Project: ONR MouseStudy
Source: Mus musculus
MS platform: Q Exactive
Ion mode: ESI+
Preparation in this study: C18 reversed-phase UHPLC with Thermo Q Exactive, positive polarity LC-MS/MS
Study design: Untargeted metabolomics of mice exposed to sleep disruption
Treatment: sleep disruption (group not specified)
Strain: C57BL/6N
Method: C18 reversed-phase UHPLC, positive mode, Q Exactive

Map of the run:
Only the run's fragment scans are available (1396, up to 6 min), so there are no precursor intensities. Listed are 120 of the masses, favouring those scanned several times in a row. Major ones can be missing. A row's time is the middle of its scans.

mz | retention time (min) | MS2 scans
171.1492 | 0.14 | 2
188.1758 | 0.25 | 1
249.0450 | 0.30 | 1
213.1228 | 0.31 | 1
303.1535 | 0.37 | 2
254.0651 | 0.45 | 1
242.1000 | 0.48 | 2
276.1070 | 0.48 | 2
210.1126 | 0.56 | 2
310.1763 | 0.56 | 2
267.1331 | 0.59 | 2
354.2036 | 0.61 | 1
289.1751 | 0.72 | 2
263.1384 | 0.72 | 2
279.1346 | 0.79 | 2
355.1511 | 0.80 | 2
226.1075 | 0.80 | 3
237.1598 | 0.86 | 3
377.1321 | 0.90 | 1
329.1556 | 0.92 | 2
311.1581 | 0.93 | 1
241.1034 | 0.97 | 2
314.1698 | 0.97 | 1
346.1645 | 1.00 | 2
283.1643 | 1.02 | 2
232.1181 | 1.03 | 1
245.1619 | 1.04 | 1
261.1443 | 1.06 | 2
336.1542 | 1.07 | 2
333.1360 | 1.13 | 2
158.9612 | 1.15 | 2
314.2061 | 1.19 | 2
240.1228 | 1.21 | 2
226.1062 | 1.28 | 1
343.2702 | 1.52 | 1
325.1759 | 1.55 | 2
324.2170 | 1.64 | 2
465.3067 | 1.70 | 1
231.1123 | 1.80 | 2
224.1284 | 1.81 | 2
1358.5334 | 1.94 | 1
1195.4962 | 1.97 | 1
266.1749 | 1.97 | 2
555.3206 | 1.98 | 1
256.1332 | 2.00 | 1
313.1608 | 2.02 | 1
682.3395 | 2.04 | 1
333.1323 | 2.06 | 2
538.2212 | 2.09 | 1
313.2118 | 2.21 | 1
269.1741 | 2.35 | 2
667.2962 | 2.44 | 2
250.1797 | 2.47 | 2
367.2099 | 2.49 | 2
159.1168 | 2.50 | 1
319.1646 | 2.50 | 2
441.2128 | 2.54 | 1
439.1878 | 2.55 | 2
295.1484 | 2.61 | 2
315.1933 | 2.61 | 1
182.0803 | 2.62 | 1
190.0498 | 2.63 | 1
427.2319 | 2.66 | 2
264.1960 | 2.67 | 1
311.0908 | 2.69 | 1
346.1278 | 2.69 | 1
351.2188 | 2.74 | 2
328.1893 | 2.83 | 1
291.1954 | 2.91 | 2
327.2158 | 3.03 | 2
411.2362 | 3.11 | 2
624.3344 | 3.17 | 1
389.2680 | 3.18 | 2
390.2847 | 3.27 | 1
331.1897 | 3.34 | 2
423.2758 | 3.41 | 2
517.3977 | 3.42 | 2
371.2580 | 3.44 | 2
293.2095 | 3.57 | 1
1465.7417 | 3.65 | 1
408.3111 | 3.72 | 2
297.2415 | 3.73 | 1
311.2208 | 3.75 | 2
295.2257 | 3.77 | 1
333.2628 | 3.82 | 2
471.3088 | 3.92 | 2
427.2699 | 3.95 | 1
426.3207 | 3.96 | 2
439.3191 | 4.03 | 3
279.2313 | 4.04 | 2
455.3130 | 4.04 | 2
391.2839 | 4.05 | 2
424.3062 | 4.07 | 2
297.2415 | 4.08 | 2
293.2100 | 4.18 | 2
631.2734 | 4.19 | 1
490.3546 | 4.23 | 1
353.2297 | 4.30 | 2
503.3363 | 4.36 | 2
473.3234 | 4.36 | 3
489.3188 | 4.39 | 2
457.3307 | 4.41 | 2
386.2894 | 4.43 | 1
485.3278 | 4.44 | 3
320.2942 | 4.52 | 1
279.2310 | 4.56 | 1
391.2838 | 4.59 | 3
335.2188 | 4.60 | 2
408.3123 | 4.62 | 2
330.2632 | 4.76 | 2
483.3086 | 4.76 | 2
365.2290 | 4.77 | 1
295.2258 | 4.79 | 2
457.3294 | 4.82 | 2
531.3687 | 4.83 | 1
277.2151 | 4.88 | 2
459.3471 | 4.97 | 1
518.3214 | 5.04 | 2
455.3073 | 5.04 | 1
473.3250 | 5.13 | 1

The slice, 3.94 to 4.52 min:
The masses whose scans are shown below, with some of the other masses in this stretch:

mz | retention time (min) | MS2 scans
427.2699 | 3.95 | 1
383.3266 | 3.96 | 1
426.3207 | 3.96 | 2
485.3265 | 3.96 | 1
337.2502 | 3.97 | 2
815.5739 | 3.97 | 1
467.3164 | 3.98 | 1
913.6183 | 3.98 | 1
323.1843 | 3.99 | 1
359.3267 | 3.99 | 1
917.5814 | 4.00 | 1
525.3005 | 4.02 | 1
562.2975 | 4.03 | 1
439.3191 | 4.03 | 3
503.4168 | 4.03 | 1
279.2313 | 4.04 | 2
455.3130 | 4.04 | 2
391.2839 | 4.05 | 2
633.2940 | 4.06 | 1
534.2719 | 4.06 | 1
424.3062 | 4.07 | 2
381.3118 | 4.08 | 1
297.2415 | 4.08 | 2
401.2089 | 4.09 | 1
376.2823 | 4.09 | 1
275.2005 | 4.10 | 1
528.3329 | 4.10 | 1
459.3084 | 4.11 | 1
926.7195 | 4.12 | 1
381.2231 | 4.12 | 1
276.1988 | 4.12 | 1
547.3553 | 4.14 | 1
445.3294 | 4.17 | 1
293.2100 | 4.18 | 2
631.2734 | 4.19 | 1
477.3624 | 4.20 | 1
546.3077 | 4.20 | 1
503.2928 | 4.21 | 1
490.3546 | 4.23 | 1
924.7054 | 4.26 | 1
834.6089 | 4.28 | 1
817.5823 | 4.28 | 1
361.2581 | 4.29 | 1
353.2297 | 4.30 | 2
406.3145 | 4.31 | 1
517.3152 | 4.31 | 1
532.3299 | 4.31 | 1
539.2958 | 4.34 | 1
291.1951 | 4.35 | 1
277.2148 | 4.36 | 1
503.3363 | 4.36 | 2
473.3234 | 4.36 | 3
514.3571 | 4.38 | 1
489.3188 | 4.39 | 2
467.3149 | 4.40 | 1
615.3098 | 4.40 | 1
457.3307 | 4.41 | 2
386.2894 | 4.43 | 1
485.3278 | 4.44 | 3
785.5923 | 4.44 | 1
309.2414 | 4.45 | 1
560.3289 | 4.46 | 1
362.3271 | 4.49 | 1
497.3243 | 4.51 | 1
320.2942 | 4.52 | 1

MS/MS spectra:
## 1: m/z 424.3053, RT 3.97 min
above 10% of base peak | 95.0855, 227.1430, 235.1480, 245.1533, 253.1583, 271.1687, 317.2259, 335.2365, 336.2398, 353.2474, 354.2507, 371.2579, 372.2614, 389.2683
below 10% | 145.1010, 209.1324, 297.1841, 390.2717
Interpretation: Tentatively 7-Ketodeoxycholic acid, CC(CCC(=O)O)C1CCC2C3C(=O)CC4CC(O)CCC4(C)C3CC(O)C12C (C24H38O5, [M+NH4]+). Class: Steroids and steroid derivatives.
Peak formulas, by exact mass: m/z 389.2683 C24H37O4+ loss of H2O + NH3 | m/z 371.2579 C24H35O3+ loss of 2 H2O + NH3 | m/z 353.2474 C24H33O2+ | m/z 335.2365 C24H31O+ | m/z 227.1430 C16H19O+ | m/z 209.1324 C16H17+ | m/z 145.1010 C11H13+ | m/z 95.0855 C7H11+
Candidates for C24H38O5 [M+NH4]+, with the chance of each: 7-Ketodeoxycholic acid, CC(CCC(=O)O)C1CCC2C3C(=O)CC4CC(O)CCC4(C)C3CC(O)C12C, p=66% | something else, p=34%

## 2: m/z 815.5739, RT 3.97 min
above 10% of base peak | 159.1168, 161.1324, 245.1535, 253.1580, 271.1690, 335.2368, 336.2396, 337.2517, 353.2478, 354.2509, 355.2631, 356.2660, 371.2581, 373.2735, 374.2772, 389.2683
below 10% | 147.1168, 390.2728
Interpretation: By mass alone: 161.1324 C12H17+, 159.1168 C12H15+, 147.1168 C11H15+.

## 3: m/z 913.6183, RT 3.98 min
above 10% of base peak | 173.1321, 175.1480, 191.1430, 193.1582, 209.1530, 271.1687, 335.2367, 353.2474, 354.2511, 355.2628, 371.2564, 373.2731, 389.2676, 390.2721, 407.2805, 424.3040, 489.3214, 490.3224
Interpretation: Best ion formula, uncertain: C52H85N2O11+. This spectrum alone may not be enough to confirm it.
Peak formulas, by exact mass: m/z 489.3214 C29H45O6+ | m/z 424.3040 C24H42NO5+ | m/z 407.2805 C24H39O5+ | m/z 389.2676 C24H37O4+ | m/z 373.2731 C24H37O3+ | m/z 355.2628 C24H35O2+ | m/z 353.2474 C24H33O2+ | m/z 335.2367 C24H31O+ | m/z 271.1687 C18H23O2+ | m/z 209.1530 C13H21O2+ | m/z 193.1582 C13H21O+ | m/z 191.1430 C13H19O+ | m/z 175.1480 C13H19+ | m/z 173.1321 C13H17+
Candidates for C52H84N2O11 [M+H]+, with the chance of each: CC(CCC(=O)NCC(=O)OC1CCC2(C)C(C1)CC(O)C1C2CC(O)C2(C)C(C(C)CCC(=O)NCC(=O)O)CCC12)C1CCC2C3C(O)CC4CC(O)CCC4(C)C3CC(O)C12C, p=34% | something else, p=66%

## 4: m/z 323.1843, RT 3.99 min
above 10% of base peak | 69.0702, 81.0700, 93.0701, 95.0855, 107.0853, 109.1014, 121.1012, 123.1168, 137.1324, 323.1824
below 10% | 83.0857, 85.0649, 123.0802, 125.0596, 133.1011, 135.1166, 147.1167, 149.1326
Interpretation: Best ion formula, uncertain: C18H27O5+. A better scan would help confirm this.
Peak formulas, by exact mass: m/z 323.1824 precursor | m/z 149.1326 C11H17+ | m/z 147.1167 C11H15+ | m/z 137.1324 C10H17+ | m/z 135.1166 C10H15+ | m/z 125.0596 C7H9O2+ | m/z 123.1168 C9H15+ | m/z 123.0802 C8H11O+ | m/z 109.1014 C8H13+ | m/z 107.0853 C8H11+ | m/z 95.0855 C7H11+ | m/z 93.0701 C7H9+ | m/z 85.0649 C5H9O+ | m/z 83.0857 C6H11+ | m/z 81.0700 C6H9+ | m/z 69.0702 C5H9+

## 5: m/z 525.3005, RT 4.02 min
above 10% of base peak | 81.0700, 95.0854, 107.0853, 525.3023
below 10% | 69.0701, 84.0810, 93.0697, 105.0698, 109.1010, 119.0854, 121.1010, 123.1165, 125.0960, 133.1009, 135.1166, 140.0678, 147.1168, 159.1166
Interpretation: By mass alone: 159.1166 C12H15+, 147.1168 C11H15+, 135.1166 C10H15+, 123.1165 C9H15+, 119.0854 C9H11+, 109.1010 C8H13+, 107.0853 C8H11+, 105.0698 C8H9+, 95.0854 C7H11+, 93.0697 C7H9+, 84.0810 C5H10N+, 81.0700 C6H9+, 69.0701 C5H9+. Commonly read as 84.0810 (lysine or pipecolate immonium), though other structures fit.

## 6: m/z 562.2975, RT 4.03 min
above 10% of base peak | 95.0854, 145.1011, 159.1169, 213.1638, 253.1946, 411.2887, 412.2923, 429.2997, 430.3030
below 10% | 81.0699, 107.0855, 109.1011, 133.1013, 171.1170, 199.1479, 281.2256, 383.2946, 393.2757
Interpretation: By mass alone: 171.1170 C13H15+, 159.1169 C12H15+, 145.1011 C11H13+, 109.1011 C8H13+, 107.0855 C8H11+, 95.0854 C7H11+, 81.0699 C6H9+. Candidate ion formulas, none certain: C28H45NNaO9+, score 0.12.

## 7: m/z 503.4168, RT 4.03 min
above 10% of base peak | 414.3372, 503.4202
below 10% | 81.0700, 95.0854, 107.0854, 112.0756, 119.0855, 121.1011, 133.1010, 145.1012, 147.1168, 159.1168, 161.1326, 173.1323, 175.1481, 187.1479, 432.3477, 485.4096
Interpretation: Best ion formula, uncertain: C31H55N2O3+.
Peak formulas, by exact mass: m/z 503.4202 precursor | m/z 485.4096 C31H53N2O2+ loss of H2O | m/z 432.3477 C27H46NO3+ loss of C4H9N | m/z 414.3372 C27H44NO2+ loss of C4H11NO | m/z 187.1479 C14H19+ | m/z 175.1481 C13H19+ | m/z 173.1323 C13H17+ | m/z 161.1326 C12H17+ | m/z 159.1168 C12H15+ | m/z 147.1168 C11H15+ | m/z 145.1012 C11H13+ | m/z 119.0855 C9H11+ | m/z 112.0756 C6H10NO+ | m/z 107.0854 C8H11+ | m/z 95.0854 C7H11+ | m/z 81.0700 C6H9+
Candidates for C31H54N2O3 [M+H]+, with the chance of each: CC(CCC(=O)NCCCN1CCCC1)C1CCC2C3C(O)CC4CC(O)CCC4(C)C3CCC12C, p=11% | CC(CCC(=O)NCCCN1CCCC1)C1CCC2C3CC(O)C4CC(O)CCC4(C)C3CCC12C (in silico), p=3% | something else, p=86%

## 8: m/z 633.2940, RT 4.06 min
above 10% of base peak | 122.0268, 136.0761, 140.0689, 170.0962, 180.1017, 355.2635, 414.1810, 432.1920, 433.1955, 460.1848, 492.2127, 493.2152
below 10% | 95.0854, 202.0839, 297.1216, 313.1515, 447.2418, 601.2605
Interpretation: By mass alone: 170.0962 C12H12N+, 136.0761 C8H10NO+, 95.0854 C7H11+.

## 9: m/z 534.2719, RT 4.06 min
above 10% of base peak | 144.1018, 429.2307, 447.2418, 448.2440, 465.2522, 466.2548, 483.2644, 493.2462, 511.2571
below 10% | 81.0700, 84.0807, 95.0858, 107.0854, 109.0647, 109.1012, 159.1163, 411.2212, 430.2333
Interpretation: By mass alone: 95.0858 C7H11+, 84.0807 C5H10N+, 81.0700 C6H9+. Candidate ion formulas, none certain: C25H44NO9S+, score 0.14.

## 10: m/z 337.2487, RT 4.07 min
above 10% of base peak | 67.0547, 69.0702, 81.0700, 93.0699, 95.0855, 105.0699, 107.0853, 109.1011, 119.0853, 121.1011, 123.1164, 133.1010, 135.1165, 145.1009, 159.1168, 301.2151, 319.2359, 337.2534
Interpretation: By mass alone: 159.1168 C12H15+, 145.1009 C11H13+, 135.1165 C10H15+, 123.1164 C9H15+, 119.0853 C9H11+, 109.1011 C8H13+, 107.0853 C8H11+, 105.0699 C8H9+, 95.0855 C7H11+, 93.0699 C7H9+, 81.0700 C6H9+, 69.0702 C5H9+, 67.0547 C5H7+.

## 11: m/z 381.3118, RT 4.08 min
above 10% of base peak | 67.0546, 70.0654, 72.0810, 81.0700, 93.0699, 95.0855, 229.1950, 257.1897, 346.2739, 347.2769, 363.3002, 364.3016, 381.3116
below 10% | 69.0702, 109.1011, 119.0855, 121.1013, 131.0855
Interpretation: C22H41N2O3+; most likely C22H40N2O3 as [M+H]+. No structure assigned.
Peak formulas, by exact mass: m/z 381.3116 precursor | m/z 363.3002 C22H39N2O2+ loss of H2O | m/z 346.2739 C22H36NO2+ loss of H2O + NH3 | m/z 131.0855 C10H11+ | m/z 119.0855 C9H11+ | m/z 109.1011 C8H13+ | m/z 95.0855 C7H11+ | m/z 93.0699 C7H9+ | m/z 81.0700 C6H9+ | m/z 72.0810 C4H10N+ | m/z 70.0654 C4H8N+ | m/z 69.0702 C5H9+ | m/z 67.0546 C5H7+
Candidates for C22H40N2O3 [M+H]+, with the chance of each: CCCCCC(O)C=CC1CCC(=O)C1CCCCC(=O)NCCCCN (in silico), p=10% | something else, p=90%

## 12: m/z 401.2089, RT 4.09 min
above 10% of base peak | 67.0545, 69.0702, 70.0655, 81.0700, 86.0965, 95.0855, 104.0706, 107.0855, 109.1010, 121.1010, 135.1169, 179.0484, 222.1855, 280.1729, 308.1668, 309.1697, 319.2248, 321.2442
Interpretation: C19H33N2O5S+; most likely C19H32N2O5S as [M+H]+. No structure assigned. Class: Carboxylic acids and derivatives. A better scan would help confirm this.
Peak formulas, by exact mass: m/z 319.2248 C15H31N2O5+ loss of C4H2S | m/z 308.1668 C17H26NO2S+ loss of C2H7NO3 | m/z 280.1729 C16H26NOS+ | m/z 222.1855 C14H24NO+ | m/z 135.1169 C10H15+ | m/z 109.1010 C8H13+ | m/z 107.0855 C8H11+ | m/z 104.0706 C4H10NO2+ | m/z 95.0855 C7H11+ | m/z 86.0965 C5H12N+ | m/z 81.0700 C6H9+ | m/z 70.0655 C4H8N+ | m/z 69.0702 C5H9+ | m/z 67.0545 C5H7+

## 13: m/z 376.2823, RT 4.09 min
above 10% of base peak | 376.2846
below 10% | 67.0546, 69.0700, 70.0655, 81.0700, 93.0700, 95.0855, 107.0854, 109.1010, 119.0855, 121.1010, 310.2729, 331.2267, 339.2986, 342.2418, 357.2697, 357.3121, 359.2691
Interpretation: Best ion formula, uncertain: C23H38NO3+.
Peak formulas, by exact mass: m/z 376.2846 precursor | m/z 342.2418 C22H32NO2+ | m/z 331.2267 C21H31O3+ loss of C2H7N | m/z 310.2729 C19H36NO2+ loss of C4H2O | m/z 119.0855 C9H11+ | m/z 109.1010 C8H13+ | m/z 107.0854 C8H11+ | m/z 95.0855 C7H11+ | m/z 93.0700 C7H9+ | m/z 81.0700 C6H9+ | m/z 70.0655 C4H8N+ | m/z 69.0700 C5H9+ | m/z 67.0546 C5H7+

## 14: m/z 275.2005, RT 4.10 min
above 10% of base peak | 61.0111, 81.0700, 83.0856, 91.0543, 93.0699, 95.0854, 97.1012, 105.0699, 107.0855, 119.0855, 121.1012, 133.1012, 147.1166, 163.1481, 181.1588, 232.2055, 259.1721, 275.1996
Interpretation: Ion formula C18H27O2+; adduct and structure open.
Peak formulas, by exact mass: m/z 275.1996 precursor | m/z 181.1588 C12H21O+ loss of C6H6O | m/z 163.1481 C12H19+ | m/z 147.1166 C11H15+ | m/z 119.0855 C9H11+ | m/z 107.0855 C8H11+ | m/z 105.0699 C8H9+ | m/z 97.1012 C7H13+ | m/z 95.0854 C7H11+ | m/z 93.0699 C7H9+ | m/z 91.0543 C7H7+ | m/z 83.0856 C6H11+ | m/z 81.0700 C6H9+

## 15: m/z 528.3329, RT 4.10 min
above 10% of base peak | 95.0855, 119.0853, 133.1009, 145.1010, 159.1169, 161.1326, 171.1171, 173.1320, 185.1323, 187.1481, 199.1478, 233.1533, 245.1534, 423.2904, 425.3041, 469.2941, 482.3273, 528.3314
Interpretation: C31H46NO6+; most likely C31H45NO6 as [M+H]+. No structure assigned.
Peak formulas, by exact mass: m/z 528.3314 precursor | m/z 482.3273 C30H44NO4+ loss of CH2O2 | m/z 469.2941 C29H41O5+ loss of C2H5NO | m/z 425.3041 C28H41O3+ | m/z 423.2904 C28H39O3+ | m/z 245.1534 C16H21O2+ | m/z 233.1533 C15H21O2+ | m/z 199.1478 C15H19+ | m/z 187.1481 C14H19+ | m/z 185.1323 C14H17+ | m/z 173.1320 C13H17+ | m/z 171.1171 C13H15+ | m/z 161.1326 C12H17+ | m/z 159.1169 C12H15+ | m/z 145.1010 C11H13+ | m/z 119.0853 C9H11+ | m/z 95.0855 C7H11+

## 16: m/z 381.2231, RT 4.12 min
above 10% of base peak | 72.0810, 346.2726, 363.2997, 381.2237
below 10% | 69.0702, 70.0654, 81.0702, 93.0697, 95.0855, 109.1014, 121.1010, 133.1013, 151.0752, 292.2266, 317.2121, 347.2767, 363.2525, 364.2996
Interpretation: By mass alone: 109.1014 C8H13+, 95.0855 C7H11+, 93.0697 C7H9+, 81.0702 C6H9+, 72.0810 C4H10N+, 70.0654 C4H8N+, 69.0702 C5H9+. Commonly read as 70.0654 (proline immonium), though other structures fit.

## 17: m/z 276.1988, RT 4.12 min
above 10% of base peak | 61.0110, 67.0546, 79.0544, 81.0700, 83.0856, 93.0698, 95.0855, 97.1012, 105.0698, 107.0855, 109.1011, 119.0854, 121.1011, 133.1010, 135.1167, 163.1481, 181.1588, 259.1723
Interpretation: Best ion formula, uncertain: C14H30NO2S+.
Peak formulas, by exact mass: m/z 259.1723 C14H27O2S+ loss of NH3 | m/z 181.1588 C12H21O+ | m/z 163.1481 C12H19+ | m/z 135.1167 C10H15+ | m/z 119.0854 C9H11+ | m/z 109.1011 C8H13+ | m/z 107.0855 C8H11+ | m/z 105.0698 C8H9+ | m/z 97.1012 C7H13+ | m/z 95.0855 C7H11+ | m/z 93.0698 C7H9+ | m/z 83.0856 C6H11+ | m/z 81.0700 C6H9+ | m/z 79.0544 C6H7+ | m/z 67.0546 C5H7+ | m/z 61.0110 C2H5S+

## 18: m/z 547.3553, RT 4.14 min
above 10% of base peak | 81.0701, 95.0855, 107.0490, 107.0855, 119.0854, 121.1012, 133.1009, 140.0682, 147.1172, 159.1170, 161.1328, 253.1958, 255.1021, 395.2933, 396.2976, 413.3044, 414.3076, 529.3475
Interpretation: Mass differences fit H2O to 529.3475. By mass alone: 161.1328 C12H17+, 159.1170 C12H15+, 147.1172 C11H15+, 119.0854 C9H11+, 107.0855 C8H11+, 95.0855 C7H11+, 81.0701 C6H9+.

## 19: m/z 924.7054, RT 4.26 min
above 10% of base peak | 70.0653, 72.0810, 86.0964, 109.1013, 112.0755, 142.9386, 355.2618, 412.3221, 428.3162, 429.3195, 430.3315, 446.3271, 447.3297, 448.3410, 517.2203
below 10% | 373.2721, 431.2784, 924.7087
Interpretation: By mass alone: 109.1013 C8H13+, 86.0964 C5H12N+, 72.0810 C4H10N+, 70.0653 C4H8N+. Commonly read as 86.0964 (leucine or isoleucine immonium), 70.0653 (proline immonium), though other structures fit.

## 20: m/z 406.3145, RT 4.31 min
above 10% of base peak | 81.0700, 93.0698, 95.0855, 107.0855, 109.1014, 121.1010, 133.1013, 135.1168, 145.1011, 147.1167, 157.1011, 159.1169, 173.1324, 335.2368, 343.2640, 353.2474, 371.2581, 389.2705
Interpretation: By mass alone: 173.1324 C13H17+, 159.1169 C12H15+, 157.1011 C12H13+, 147.1167 C11H15+, 145.1011 C11H13+, 135.1168 C10H15+, 109.1014 C8H13+, 107.0855 C8H11+, 95.0855 C7H11+, 93.0698 C7H9+, 81.0700 C6H9+.

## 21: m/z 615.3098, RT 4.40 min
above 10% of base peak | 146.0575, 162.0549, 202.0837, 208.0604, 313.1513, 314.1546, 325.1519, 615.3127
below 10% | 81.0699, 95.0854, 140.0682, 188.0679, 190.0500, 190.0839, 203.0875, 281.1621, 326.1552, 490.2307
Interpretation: [M+Na]+ of C33H44N4O6, probably Urobilinogen, CCC1=C(C)C(Cc2[nH]c(Cc3[nH]c(CC4NC(=O)C(C)=C4CC)c(C)c3CCC(=O)O)c(CCC(=O)O)c2C)NC1=O. Class: Tetrapyrroles and derivatives.
Peak formulas, by exact mass: m/z 615.3127 precursor | m/z 208.0604 C10H10NO4+ | m/z 202.0837 C10H13NNaO2+ | m/z 190.0839 C9H13NNaO2+ | m/z 190.0500 C10H8NO3+ | m/z 162.0549 C9H8NO2+ | m/z 146.0575 C7H9NNaO+ | m/z 140.0682 C5H11NNaO2+
Candidates for C33H44N4O6 [M+Na]+, with the chance of each: Urobilinogen, CCC1=C(C)C(Cc2[nH]c(Cc3[nH]c(CC4NC(=O)C(C)=C4CC)c(C)c3CCC(=O)O)c(CCC(=O)O)c2C)NC1=O, p=72% | CCC1=C(C)C(Cc2[nH]c(Cc3[nH]c(CC4NC(=O)C(CC)=C4C)c(C)c3CCC(=O)O)c(CCC(=O)O)c2C)NC1=O, p=8% | something else, p=20%

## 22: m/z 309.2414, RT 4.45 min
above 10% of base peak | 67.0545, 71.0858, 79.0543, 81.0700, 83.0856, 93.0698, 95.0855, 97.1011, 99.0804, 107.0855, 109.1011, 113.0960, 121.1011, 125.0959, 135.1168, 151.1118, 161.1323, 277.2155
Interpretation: A weak lead: FA 18:3;O methyl ester, C19H32O3, [M+H]+.
Peak formulas, by exact mass: m/z 277.2155 C18H29O2+ loss of CH4O | m/z 161.1323 C12H17+ | m/z 151.1118 C10H15O+ | m/z 135.1168 C10H15+ | m/z 125.0959 C8H13O+ | m/z 113.0960 C7H13O+ | m/z 109.1011 C8H13+ | m/z 107.0855 C8H11+ | m/z 99.0804 C6H11O+ | m/z 97.1011 C7H13+ | m/z 95.0855 C7H11+ | m/z 93.0698 C7H9+ | m/z 83.0856 C6H11+ | m/z 81.0700 C6H9+ | m/z 79.0543 C6H7+ | m/z 71.0858 C5H11+ | m/z 67.0545 C5H7+

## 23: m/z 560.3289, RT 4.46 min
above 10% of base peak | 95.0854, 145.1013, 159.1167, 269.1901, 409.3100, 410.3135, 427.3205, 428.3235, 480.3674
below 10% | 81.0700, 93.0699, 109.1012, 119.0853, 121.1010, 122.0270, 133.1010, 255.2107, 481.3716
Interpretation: Best ion formula, uncertain: C28H50NO8S+.

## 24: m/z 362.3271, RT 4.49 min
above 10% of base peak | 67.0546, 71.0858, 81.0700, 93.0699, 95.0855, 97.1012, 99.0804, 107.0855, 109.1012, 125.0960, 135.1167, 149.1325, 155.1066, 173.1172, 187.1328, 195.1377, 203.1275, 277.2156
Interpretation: By mass alone: 149.1325 C11H17+, 135.1167 C10H15+, 109.1012 C8H13+, 107.0855 C8H11+, 97.1012 C7H13+, 95.0855 C7H11+, 93.0699 C7H9+, 81.0700 C6H9+, 71.0858 C5H11+, 67.0546 C5H7+. Candidate ion formulas, none certain: C20H44NO4+, score 0.28.

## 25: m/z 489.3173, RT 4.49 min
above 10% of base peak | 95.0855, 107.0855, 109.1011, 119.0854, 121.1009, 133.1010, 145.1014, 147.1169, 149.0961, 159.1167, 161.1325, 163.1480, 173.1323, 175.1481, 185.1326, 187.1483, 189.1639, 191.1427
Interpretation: C29H45O6+; most likely C29H44O6 as [M+H]+. No structure assigned.
Peak formulas, by exact mass: m/z 191.1427 C13H19O+ | m/z 189.1639 C14H21+ | m/z 187.1483 C14H19+ | m/z 185.1326 C14H17+ | m/z 175.1481 C13H19+ | m/z 173.1323 C13H17+ | m/z 163.1480 C12H19+ | m/z 161.1325 C12H17+ | m/z 159.1167 C12H15+ | m/z 149.0961 C10H13O+ | m/z 147.1169 C11H15+ | m/z 145.1014 C11H13+ | m/z 119.0854 C9H11+ | m/z 109.1011 C8H13+ | m/z 107.0855 C8H11+ | m/z 95.0855 C7H11+
Candidates for C29H44O6 [M+H]+, with the chance of each: CC1(C)CCC2(C(=O)O)CCC3=C(CCC4C3(C)CCC3C4(C)CC(O)C(O)C3(C)C(=O)O)C2C1, p=28% | something else, p=72%

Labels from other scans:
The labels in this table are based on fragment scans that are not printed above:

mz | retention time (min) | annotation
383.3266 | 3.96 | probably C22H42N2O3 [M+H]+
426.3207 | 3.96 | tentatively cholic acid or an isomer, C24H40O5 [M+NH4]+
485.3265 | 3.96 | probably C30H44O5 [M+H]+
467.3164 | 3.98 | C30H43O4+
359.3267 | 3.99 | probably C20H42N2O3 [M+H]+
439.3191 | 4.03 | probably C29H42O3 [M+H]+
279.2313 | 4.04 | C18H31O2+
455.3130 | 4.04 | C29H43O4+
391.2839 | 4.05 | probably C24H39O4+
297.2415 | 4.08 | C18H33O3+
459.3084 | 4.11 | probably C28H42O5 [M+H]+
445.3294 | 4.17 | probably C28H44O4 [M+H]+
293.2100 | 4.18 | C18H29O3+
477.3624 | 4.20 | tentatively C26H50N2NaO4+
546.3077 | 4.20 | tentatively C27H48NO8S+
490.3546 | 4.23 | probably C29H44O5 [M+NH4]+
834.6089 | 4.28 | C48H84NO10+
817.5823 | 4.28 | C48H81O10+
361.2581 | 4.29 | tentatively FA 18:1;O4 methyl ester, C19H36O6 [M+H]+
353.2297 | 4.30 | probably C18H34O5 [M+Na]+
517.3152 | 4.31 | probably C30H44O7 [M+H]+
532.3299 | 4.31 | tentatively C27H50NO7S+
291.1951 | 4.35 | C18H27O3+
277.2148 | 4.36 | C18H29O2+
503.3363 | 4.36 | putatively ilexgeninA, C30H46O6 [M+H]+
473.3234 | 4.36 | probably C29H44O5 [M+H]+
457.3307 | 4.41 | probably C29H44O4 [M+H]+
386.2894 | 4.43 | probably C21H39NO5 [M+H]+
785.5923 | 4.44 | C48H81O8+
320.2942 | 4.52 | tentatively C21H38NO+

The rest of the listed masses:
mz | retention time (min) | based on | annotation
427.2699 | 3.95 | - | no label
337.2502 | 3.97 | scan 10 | no label
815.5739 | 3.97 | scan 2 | no label
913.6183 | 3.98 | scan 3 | tentatively C52H85N2O11+
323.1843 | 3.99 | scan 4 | tentatively C18H27O5+
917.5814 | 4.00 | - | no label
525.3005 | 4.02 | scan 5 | no label
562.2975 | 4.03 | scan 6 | no label
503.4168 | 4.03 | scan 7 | tentatively C31H55N2O3+
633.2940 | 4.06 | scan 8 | no label
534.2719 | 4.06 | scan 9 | no label
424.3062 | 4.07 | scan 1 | tentatively 7-Ketodeoxycholic acid, C24H38O5 [M+NH4]+
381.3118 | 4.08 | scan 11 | probably C22H40N2O3 [M+H]+
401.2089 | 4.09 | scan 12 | probably C19H32N2O5S [M+H]+
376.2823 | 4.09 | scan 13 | tentatively C23H38NO3+
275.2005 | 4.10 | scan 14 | C18H27O2+
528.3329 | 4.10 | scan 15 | probably C31H45NO6 [M+H]+
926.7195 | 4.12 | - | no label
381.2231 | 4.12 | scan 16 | no label
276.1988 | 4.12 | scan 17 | tentatively C14H30NO2S+
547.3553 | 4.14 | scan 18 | no label
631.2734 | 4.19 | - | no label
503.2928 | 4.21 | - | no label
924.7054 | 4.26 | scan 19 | no label
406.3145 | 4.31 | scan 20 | no label
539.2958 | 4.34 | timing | probably [M+Na]+ of the molecule that gives 517.3152 (C30H44O7)
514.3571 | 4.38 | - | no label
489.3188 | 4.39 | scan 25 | probably C29H44O6 [M+H]+
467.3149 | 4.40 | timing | probably [M+H-2H2O]+ of the molecule that gives 503.3363 (putatively ilexgeninA)
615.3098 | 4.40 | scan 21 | likely Urobilinogen, C33H44N4O6 [M+Na]+
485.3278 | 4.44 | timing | probably [M+H-H2O]+ of the molecule that gives 503.3363 (putatively ilexgeninA)
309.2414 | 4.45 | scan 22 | tentatively FA 18:3;O methyl ester, C19H32O3 [M+H]+
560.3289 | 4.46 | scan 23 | tentatively C28H50NO8S+
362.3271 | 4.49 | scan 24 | no label
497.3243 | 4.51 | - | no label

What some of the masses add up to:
- At 4.31 min, 2 masses probably come from one molecule, C30H44O7: 517.3152 [M+H]+ and 539.2958 [M+Na]+.
- At 4.36 min, 3 masses probably come from one molecule, putatively ilexgeninA (C30H46O6): 503.3363 [M+H]+, 485.3278 [M+H-H2O]+ and 467.3149 [M+H-2H2O]+.